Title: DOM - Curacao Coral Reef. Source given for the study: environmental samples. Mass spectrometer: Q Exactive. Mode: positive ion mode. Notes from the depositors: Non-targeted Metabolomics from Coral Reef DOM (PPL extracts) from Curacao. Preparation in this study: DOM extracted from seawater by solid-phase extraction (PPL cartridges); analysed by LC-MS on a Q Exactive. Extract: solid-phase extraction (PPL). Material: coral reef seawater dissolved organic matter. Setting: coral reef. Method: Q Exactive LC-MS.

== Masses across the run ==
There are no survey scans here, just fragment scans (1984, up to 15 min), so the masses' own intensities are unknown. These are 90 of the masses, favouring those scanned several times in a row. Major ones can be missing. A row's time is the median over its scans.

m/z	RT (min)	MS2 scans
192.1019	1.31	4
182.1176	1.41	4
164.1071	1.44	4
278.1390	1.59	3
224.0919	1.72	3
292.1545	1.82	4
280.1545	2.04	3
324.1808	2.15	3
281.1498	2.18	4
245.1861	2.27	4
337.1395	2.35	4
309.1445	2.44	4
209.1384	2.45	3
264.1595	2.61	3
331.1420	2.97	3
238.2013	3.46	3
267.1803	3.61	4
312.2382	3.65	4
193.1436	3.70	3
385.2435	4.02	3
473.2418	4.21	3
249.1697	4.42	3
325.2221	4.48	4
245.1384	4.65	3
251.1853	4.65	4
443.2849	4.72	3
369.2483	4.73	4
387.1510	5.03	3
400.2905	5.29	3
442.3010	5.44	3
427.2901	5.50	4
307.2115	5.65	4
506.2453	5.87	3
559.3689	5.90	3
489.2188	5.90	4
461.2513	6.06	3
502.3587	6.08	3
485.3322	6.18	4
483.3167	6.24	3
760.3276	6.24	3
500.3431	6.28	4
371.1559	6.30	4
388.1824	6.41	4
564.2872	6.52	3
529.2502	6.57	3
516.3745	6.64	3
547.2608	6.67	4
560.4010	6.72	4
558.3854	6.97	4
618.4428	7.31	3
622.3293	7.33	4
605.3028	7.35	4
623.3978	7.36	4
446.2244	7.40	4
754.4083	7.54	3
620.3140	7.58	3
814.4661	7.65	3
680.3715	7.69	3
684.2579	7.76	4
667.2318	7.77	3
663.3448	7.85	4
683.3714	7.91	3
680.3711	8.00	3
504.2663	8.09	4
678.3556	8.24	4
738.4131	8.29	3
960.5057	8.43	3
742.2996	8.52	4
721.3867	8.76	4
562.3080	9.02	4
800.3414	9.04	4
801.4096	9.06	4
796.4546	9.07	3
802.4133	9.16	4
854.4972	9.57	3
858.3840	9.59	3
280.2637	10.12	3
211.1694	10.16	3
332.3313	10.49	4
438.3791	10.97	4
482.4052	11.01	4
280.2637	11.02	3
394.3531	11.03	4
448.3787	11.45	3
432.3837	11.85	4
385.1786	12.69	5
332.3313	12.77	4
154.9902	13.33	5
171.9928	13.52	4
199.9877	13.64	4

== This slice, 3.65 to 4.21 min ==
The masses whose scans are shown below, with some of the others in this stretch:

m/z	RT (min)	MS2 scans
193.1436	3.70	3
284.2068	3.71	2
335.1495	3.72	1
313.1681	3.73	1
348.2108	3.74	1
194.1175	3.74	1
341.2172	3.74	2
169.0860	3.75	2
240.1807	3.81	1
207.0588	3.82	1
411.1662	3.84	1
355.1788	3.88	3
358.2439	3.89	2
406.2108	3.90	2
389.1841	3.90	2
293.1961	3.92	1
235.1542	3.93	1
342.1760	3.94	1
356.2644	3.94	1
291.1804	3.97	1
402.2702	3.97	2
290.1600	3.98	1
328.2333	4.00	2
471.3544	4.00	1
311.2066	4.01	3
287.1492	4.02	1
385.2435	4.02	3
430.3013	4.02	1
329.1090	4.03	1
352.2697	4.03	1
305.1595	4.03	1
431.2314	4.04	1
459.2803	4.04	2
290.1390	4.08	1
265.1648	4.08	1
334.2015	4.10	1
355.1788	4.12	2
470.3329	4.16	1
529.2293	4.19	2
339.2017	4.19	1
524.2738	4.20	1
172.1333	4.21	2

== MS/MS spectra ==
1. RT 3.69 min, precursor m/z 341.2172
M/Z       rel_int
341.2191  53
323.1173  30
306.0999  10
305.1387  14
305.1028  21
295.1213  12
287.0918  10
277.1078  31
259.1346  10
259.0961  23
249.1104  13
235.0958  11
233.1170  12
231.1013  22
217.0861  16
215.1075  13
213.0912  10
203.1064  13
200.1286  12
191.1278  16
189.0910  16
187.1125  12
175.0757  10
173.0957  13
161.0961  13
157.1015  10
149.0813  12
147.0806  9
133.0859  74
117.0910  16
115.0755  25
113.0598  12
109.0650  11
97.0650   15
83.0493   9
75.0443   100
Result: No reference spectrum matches. No formula scored well. Fragments with one fitting formula: 133.0859 C6H13O3+, 117.0910 C6H13O2+, 115.0755 C6H11O2+, 113.0598 C6H9O2+, 109.0650 C7H9O+, 97.0650 C6H9O+, 83.0493 C5H7O+, 75.0443 C3H7O2+. Often a marker: 133.0859 (polyethylene glycol unit); isomers are possible.

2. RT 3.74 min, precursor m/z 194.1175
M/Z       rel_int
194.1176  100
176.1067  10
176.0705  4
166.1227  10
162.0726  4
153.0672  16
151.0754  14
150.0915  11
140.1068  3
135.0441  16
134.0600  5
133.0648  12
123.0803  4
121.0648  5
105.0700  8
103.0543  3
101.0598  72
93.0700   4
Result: Tentative composition C11H16NO2+. Confidence 0.84.
Peaks:
93.0700 C7H9+
101.0598 C5H9O2+ (loss of C6H7N)
103.0543 C8H7+ (loss of C3H9NO2)
105.0700 C8H9+ (loss of C3H7NO2)
121.0648 C8H9O+ (loss of C3H7NO)
123.0803 C8H11O+ (loss of C3H5NO)
133.0648 C9H9O+ (loss of C2H7NO)
134.0600 C8H8NO+ (loss of C3H8O)
135.0441 C8H7O2+ (loss of C3H9N)
140.1068 C8H14NO+ (loss of C3H2O)
150.0915 C9H12NO+ (loss of C2H4O)
151.0754 C9H11O2+ (loss of C2H5N)
166.1227 C10H16NO+ (loss of CO)
176.1067 C11H14NO+ (loss of H2O)
194.1176 C11H16NO2+ precursor

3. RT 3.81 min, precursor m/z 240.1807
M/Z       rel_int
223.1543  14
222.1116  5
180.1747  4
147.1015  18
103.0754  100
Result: [M+NH4]+ of C10H22O5: Tetraglyme, COCCOCCOCCOCCOC. Confidence 0.95. Class: Organooxygen compounds.
Peaks:
103.0754 C5H11O2+ from *CCOCCOC
147.1015 C7H15O3+ from *CCOCCOCCOC
223.1543 C10H23O5+ (loss of NH3)
Chance of each structure for C10H22O5 [M+NH4]+:
Tetraglyme, COCCOCCOCCOCCOC (0.95)
not listed (0.05)

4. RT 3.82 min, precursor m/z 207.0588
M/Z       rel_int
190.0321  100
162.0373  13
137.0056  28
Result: Composition C10H11N2OS+; not identified further. Confidence 1.00.
Peaks:
137.0056 C7H5OS+ (loss of C3H6N2)
162.0373 C9H8NS+ (loss of CH3NO)
190.0321 C10H8NOS+ (loss of NH3)

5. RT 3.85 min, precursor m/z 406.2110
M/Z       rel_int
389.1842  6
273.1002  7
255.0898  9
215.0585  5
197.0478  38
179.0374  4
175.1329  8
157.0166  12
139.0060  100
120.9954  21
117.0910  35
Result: Likely formula C15H32O9S ([M+NH4]+, ion C15H36NO9S+). Confidence 0.96.
Peaks:
117.0910 C6H13O2+
120.9954 C3H5O3S+
139.0060 C3H7O4S+
157.0166 C3H9O5S+
175.1329 C9H19O3+
179.0374 C6H11O4S+
197.0478 C6H13O5S+
215.0585 C6H15O6S+
273.1002 C9H21O7S+
389.1842 C15H33O9S+ (loss of NH3)
Chance of each structure for C15H32O9S [M+NH4]+:
CC(CO)OCC(C)OCC(C)OCC(C)OCC(O)CS(=O)(=O)O (in silico) (0.06)
CC(O)COC(C)COC(C)COC(C)COCC(O)CS(=O)(=O)O (in silico) (0.04)
not listed (0.90)

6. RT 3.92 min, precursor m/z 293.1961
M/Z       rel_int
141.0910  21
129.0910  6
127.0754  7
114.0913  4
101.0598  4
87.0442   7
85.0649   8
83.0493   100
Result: Likely formula C14H28O6 ([M+H]+, ion C14H29O6+). Confidence 0.90.
Peaks:
83.0493 C5H7O+
85.0649 C5H9O+
87.0442 C4H7O2+
101.0598 C5H9O2+
127.0754 C7H11O2+
129.0910 C7H13O2+
141.0910 C8H13O2+

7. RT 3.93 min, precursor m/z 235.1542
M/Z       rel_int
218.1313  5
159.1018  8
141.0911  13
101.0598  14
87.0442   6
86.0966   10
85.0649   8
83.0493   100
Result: Likely formula C11H22O5 ([M+H]+, ion C11H23O5+). Confidence 0.75.
Peaks:
83.0493 C5H7O+
85.0649 C5H9O+
87.0442 C4H7O2+
101.0598 C5H9O2+
141.0911 C8H13O2+
159.1018 C8H15O3+ (loss of C3H8O2)

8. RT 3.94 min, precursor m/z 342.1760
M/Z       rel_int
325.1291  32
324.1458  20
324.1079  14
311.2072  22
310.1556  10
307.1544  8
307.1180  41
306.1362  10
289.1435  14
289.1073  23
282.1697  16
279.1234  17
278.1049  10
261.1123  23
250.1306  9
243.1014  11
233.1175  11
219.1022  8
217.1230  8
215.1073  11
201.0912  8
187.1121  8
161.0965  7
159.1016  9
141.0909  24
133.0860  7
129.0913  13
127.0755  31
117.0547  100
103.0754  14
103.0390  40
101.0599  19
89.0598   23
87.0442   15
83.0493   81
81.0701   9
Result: Likely formula C13H24O9 ([M+NH4]+, ion C13H28NO9+). Confidence 0.86. Class: Carboxylic acids and derivatives.
Peaks:
81.0701 C6H9+
83.0493 C5H7O+
87.0442 C4H7O2+
89.0598 C4H9O2+
101.0599 C5H9O2+
103.0390 C4H7O3+
103.0754 C5H11O2+
117.0547 C5H9O3+
127.0755 C7H11O2+
129.0913 C7H13O2+
133.0860 C6H13O3+
141.0909 C8H13O2+
159.1016 C8H15O3+
161.0965 C11H13O+
Chance of each structure for C13H24O9 [M+NH4]+:
COC(=O)COCCOCCOCCOCCOCC(=O)O (0.23)
not listed (0.77)

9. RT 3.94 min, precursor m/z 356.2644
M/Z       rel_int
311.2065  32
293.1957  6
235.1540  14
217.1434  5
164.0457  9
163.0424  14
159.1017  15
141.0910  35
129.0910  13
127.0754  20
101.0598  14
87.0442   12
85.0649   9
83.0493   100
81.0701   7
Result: Likely formula C16H34O7 ([M+NH4]+, ion C16H38NO7+). Confidence 0.80.
Peaks:
81.0701 C6H9+
83.0493 C5H7O+
85.0649 C5H9O+
87.0442 C4H7O2+
101.0598 C5H9O2+
127.0754 C7H11O2+
129.0910 C7H13O2+
141.0910 C8H13O2+
159.1017 C8H15O3+
293.1957 C14H29O6+
311.2065 C14H31O7+ (loss of C2H7N)

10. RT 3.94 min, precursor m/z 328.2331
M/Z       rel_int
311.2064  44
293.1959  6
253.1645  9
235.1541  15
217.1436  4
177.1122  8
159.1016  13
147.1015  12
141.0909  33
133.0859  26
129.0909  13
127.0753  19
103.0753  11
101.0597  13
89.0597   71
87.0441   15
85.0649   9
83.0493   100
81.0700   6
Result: Tentatively CC(O)COCC(CO)(COCC(C)O)COCC(C)O or a related isomer (C14H30O7, [M+NH4]+). Confidence 0.51.
Peaks:
81.0700 C6H9+
83.0493 C5H7O+
85.0649 C5H9O+
87.0441 C4H7O2+
89.0597 C4H9O2+
101.0597 C5H9O2+
103.0753 C5H11O2+
127.0753 C7H11O2+
129.0909 C7H13O2+
133.0859 C6H13O3+
141.0909 C8H13O2+
147.1015 C7H15O3+
159.1016 C8H15O3+
177.1122 C8H17O4+
217.1436 C11H21O4+
235.1541 C11H23O5+
253.1645 C11H25O6+ (loss of C3H9NO)
293.1959 C14H29O6+ (loss of H2O + NH3)
311.2064 C14H31O7+ (loss of NH3)
Chance of each structure for C14H30O7 [M+NH4]+:
CC(O)COCC(CO)(COCC(C)O)COCC(C)O (0.27)
OCCCOCC(CO)(COCCCO)COCCCO (0.04)
not listed (0.69)

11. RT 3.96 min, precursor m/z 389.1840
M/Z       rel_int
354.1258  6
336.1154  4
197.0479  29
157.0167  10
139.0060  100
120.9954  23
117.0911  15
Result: Elutes with scan 5, and together they fit one molecule, C15H32O9S, as [M+NH4]+ there and [M+H]+ here. That would make the ion C15H33O9S+.
Peaks:
117.0911 C6H13O2+
120.9954 C3H5O3S+
139.0060 C3H7O4S+
157.0167 C3H9O5S+
197.0479 C6H13O5S+

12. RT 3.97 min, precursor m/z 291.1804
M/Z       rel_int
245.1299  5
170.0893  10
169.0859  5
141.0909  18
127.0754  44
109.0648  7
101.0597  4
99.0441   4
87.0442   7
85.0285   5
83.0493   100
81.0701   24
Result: Likely formula C14H26O6 ([M+H]+, ion C14H27O6+). Confidence 0.90.
Peaks:
81.0701 C6H9+
83.0493 C5H7O+
85.0285 C4H5O2+
87.0442 C4H7O2+
99.0441 C5H7O2+
101.0597 C5H9O2+
109.0648 C7H9O+
127.0754 C7H11O2+
141.0909 C8H13O2+

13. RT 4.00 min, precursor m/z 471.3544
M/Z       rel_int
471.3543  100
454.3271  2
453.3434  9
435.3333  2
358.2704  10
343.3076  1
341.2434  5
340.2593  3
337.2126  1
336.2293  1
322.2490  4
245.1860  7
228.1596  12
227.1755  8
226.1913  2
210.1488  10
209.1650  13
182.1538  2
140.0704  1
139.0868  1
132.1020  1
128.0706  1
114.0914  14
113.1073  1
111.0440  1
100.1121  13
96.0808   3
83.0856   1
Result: Likely formula C24H46N4O5 ([M+H]+, ion C24H47N4O5+). Confidence 0.97. Class: Fatty Acyls.
Peaks:
83.0856 C6H11+
96.0808 C6H10N+
100.1121 C6H14N+
111.0440 C6H7O2+
113.1073 C6H13N2+
114.0914 C6H12NO+
128.0706 C6H10NO2+
132.1020 C6H14NO2+
139.0868 C7H11N2O+
140.0704 C7H10NO2+
182.1538 C11H20NO+
209.1650 C12H21N2O+
210.1488 C12H20NO2+
226.1913 C12H24N3O+
227.1755 C12H23N2O2+
228.1596 C12H22NO3+
245.1860 C12H25N2O3+
322.2490 C18H32N3O2+
340.2593 C18H34N3O3+
341.2434 C18H33N2O4+
343.3076 C18H39N4O2+
358.2704 C18H36N3O4+
435.3333 C24H43N4O3+ (loss of 2 H2O)
453.3434 C24H45N4O4+ (loss of H2O)
454.3271 C24H44N3O5+ (loss of NH3)
471.3543 C24H47N4O5+ precursor

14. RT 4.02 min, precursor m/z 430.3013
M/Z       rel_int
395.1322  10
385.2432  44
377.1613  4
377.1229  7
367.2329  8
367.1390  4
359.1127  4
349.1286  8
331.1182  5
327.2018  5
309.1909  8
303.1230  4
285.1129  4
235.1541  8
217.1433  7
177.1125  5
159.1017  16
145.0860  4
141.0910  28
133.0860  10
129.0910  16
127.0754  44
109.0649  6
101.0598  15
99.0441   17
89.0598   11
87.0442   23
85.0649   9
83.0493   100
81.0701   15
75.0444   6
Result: Tentative composition C19H44NO9+. Confidence 0.65.
Peaks:
75.0444 C3H7O2+
81.0701 C6H9+
83.0493 C5H7O+
85.0649 C5H9O+
87.0442 C4H7O2+
89.0598 C4H9O2+
99.0441 C5H7O2+
101.0598 C5H9O2+
109.0649 C7H9O+
127.0754 C7H11O2+
129.0910 C7H13O2+
133.0860 C6H13O3+
141.0910 C8H13O2+
145.0860 C7H13O3+
159.1017 C8H15O3+
177.1125 C8H17O4+
217.1433 C11H21O4+
235.1541 C11H23O5+
327.2018 C14H31O8+
367.2329 C17H35O8+
385.2432 C17H37O9+ (loss of C2H7N)

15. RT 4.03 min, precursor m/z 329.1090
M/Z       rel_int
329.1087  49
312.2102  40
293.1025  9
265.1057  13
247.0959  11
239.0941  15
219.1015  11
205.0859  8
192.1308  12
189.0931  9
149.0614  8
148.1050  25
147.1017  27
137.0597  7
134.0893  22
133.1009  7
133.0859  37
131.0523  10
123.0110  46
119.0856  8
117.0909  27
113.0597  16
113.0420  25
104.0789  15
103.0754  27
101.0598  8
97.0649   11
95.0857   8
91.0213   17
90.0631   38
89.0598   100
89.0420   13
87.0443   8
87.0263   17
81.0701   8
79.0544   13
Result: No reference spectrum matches. No formula scored well. Fragments with one fitting formula: 147.1017 C7H15O3+, 133.1009 C10H13+, 133.0859 C6H13O3+, 119.0856 C9H11+, 117.0909 C6H13O2+, 113.0597 C6H9O2+, 103.0754 C5H11O2+, 101.0598 C5H9O2+, 97.0649 C6H9O+, 95.0857 C7H11+, 89.0598 C4H9O2+, 87.0443 C4H7O2+, 81.0701 C6H9+, 79.0544 C6H7+. Often a marker: 133.0859 (polyethylene glycol unit), 89.0598 (polyethylene glycol unit); isomers are possible.

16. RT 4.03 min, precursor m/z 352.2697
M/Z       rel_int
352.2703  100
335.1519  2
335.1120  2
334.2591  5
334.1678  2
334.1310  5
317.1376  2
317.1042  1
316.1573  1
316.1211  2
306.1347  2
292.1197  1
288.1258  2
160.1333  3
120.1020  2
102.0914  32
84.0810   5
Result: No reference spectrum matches. Ranked ion formulas (unconfirmed): C17H38NO6+, score 0.87. Under C17H38NO6+: fragment formulas: 334.2591 C17H36NO5+, 160.1333 C8H18NO2+, 120.1020 C5H14NO2+, 102.0914 C5H12NO+, 84.0810 C5H10N+. Mass differences fit H2O to 334.2591.

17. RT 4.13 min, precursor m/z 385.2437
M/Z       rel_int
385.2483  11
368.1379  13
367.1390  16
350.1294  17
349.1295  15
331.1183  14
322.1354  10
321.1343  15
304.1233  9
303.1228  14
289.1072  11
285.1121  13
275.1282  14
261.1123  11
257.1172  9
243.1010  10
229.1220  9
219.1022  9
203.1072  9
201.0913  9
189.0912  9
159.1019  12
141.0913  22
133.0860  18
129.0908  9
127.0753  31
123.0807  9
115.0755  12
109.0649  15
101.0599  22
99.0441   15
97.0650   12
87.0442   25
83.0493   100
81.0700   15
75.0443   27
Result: Likely formula C17H36O9 ([M+H]+, ion C17H37O9+). Confidence 0.91.
Peaks:
75.0443 C3H7O2+
81.0700 C6H9+
83.0493 C5H7O+
87.0442 C4H7O2+
97.0650 C6H9O+
99.0441 C5H7O2+
101.0599 C5H9O2+
109.0649 C7H9O+
115.0755 C6H11O2+
123.0807 C8H11O+
127.0753 C7H11O2+
129.0908 C7H13O2+
133.0860 C6H13O3+
141.0913 C8H13O2+
159.1019 C8H15O3+
189.0912 C12H13O2+
201.0913 C13H13O2+
203.1072 C13H15O2+

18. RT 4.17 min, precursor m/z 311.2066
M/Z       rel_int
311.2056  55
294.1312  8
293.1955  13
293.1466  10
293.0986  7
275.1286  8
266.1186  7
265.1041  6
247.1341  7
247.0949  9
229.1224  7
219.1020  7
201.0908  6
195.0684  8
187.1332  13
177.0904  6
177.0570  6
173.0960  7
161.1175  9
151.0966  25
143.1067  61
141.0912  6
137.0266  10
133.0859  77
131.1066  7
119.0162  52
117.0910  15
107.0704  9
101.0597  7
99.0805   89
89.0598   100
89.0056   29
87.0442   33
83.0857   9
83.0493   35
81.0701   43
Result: This mass peaks at the same time as that of scan 10, and the two masses fit one molecule, C14H30O7, as [M+NH4]+ there and [M+H]+ here. So this ion is probably C14H31O7+.
Peaks:
81.0701 C6H9+
83.0493 C5H7O+
83.0857 C6H11+
87.0442 C4H7O2+
89.0598 C4H9O2+
99.0805 C6H11O+
101.0597 C5H9O2+
107.0704 C4H11O3+
117.0910 C6H13O2+
131.1066 C7H15O2+
133.0859 C6H13O3+
141.0912 C8H13O2+
143.1067 C8H15O2+
151.0966 C6H15O4+
161.1175 C8H17O3+
293.1955 C14H29O6+ (loss of H2O)
311.2056 C14H31O7+ precursor

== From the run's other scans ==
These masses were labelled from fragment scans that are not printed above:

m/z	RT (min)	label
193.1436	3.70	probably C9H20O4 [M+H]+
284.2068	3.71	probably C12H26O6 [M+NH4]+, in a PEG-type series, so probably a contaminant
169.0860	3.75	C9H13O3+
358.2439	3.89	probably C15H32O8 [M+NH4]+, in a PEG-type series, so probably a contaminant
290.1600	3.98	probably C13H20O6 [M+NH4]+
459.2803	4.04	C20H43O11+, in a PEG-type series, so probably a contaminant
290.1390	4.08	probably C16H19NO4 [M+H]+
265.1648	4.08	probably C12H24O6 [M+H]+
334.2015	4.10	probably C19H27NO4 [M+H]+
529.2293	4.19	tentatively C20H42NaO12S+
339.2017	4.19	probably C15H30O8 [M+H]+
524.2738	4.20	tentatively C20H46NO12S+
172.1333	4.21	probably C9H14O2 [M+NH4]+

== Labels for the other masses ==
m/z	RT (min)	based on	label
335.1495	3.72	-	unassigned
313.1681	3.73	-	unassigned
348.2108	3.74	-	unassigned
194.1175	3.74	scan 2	tentatively C11H16NO2+
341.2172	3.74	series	likely a PEG-type polymer or detergent, one of a series with steps of C2H4O
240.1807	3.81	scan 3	Tetraglyme, C10H22O5 [M+NH4]+, usually a lab contaminant
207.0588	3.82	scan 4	C10H11N2OS+
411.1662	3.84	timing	probably [M+Na]+ of the molecule that gives 389.1841 (C15H32O9S)
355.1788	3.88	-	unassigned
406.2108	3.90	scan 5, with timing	probably [M+NH4]+ of the molecule that gives 389.1841 (C15H32O9S)
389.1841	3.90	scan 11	probably C15H32O9S [M+H]+
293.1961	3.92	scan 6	probably C14H28O6 [M+H]+
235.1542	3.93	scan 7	probably C11H22O5 [M+H]+
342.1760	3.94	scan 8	probably C13H24O9 [M+NH4]+
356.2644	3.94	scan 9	probably C16H34O7 [M+NH4]+
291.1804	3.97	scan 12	probably C14H26O6 [M+H]+
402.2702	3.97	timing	probably [M+NH4]+ of the molecule that gives 385.2435 (C17H36O9), in a PEG-type series, so probably a contaminant
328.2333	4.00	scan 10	tentatively CC(O)COCC(CO)(COCC(C)O)COCC(C)O or an isomer, C14H30O7 [M+NH4]+, usually a lab contaminant
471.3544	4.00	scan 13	probably C24H46N4O5 [M+H]+
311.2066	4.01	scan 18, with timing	probably [M+H]+ of the molecule that gives 328.2333 (tentatively CC(O)COCC(CO)(COCC(C)O)COCC(C)O or an isomer), usually a lab contaminant
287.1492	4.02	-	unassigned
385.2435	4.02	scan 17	probably C17H36O9 [M+H]+, in a PEG-type series, so probably a contaminant
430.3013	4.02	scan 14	tentatively C19H44NO9+, in a PEG-type series, so probably a contaminant
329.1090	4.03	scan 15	unassigned
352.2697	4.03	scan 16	unassigned
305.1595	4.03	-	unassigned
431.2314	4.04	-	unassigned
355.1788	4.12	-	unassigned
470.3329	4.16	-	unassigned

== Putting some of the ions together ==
- At 3.90 min, 3 masses probably come from one molecule, C15H32O9S: 389.1841 [M+H]+, 411.1662 [M+Na]+ and 406.2108 [M+NH4]+.
- At 4.00 min, 2 masses probably come from one molecule, tentatively CC(O)COCC(CO)(COCC(C)O)COCC(C)O or an isomer (C14H30O7), usually a lab contaminant: 328.2333 [M+NH4]+ and 311.2066 [M+H]+.
- At 4.02 min, 2 masses probably come from one molecule, C17H36O9, in a PEG-type series, so probably a contaminant: 385.2435 [M+H]+ and 402.2702 [M+NH4]+.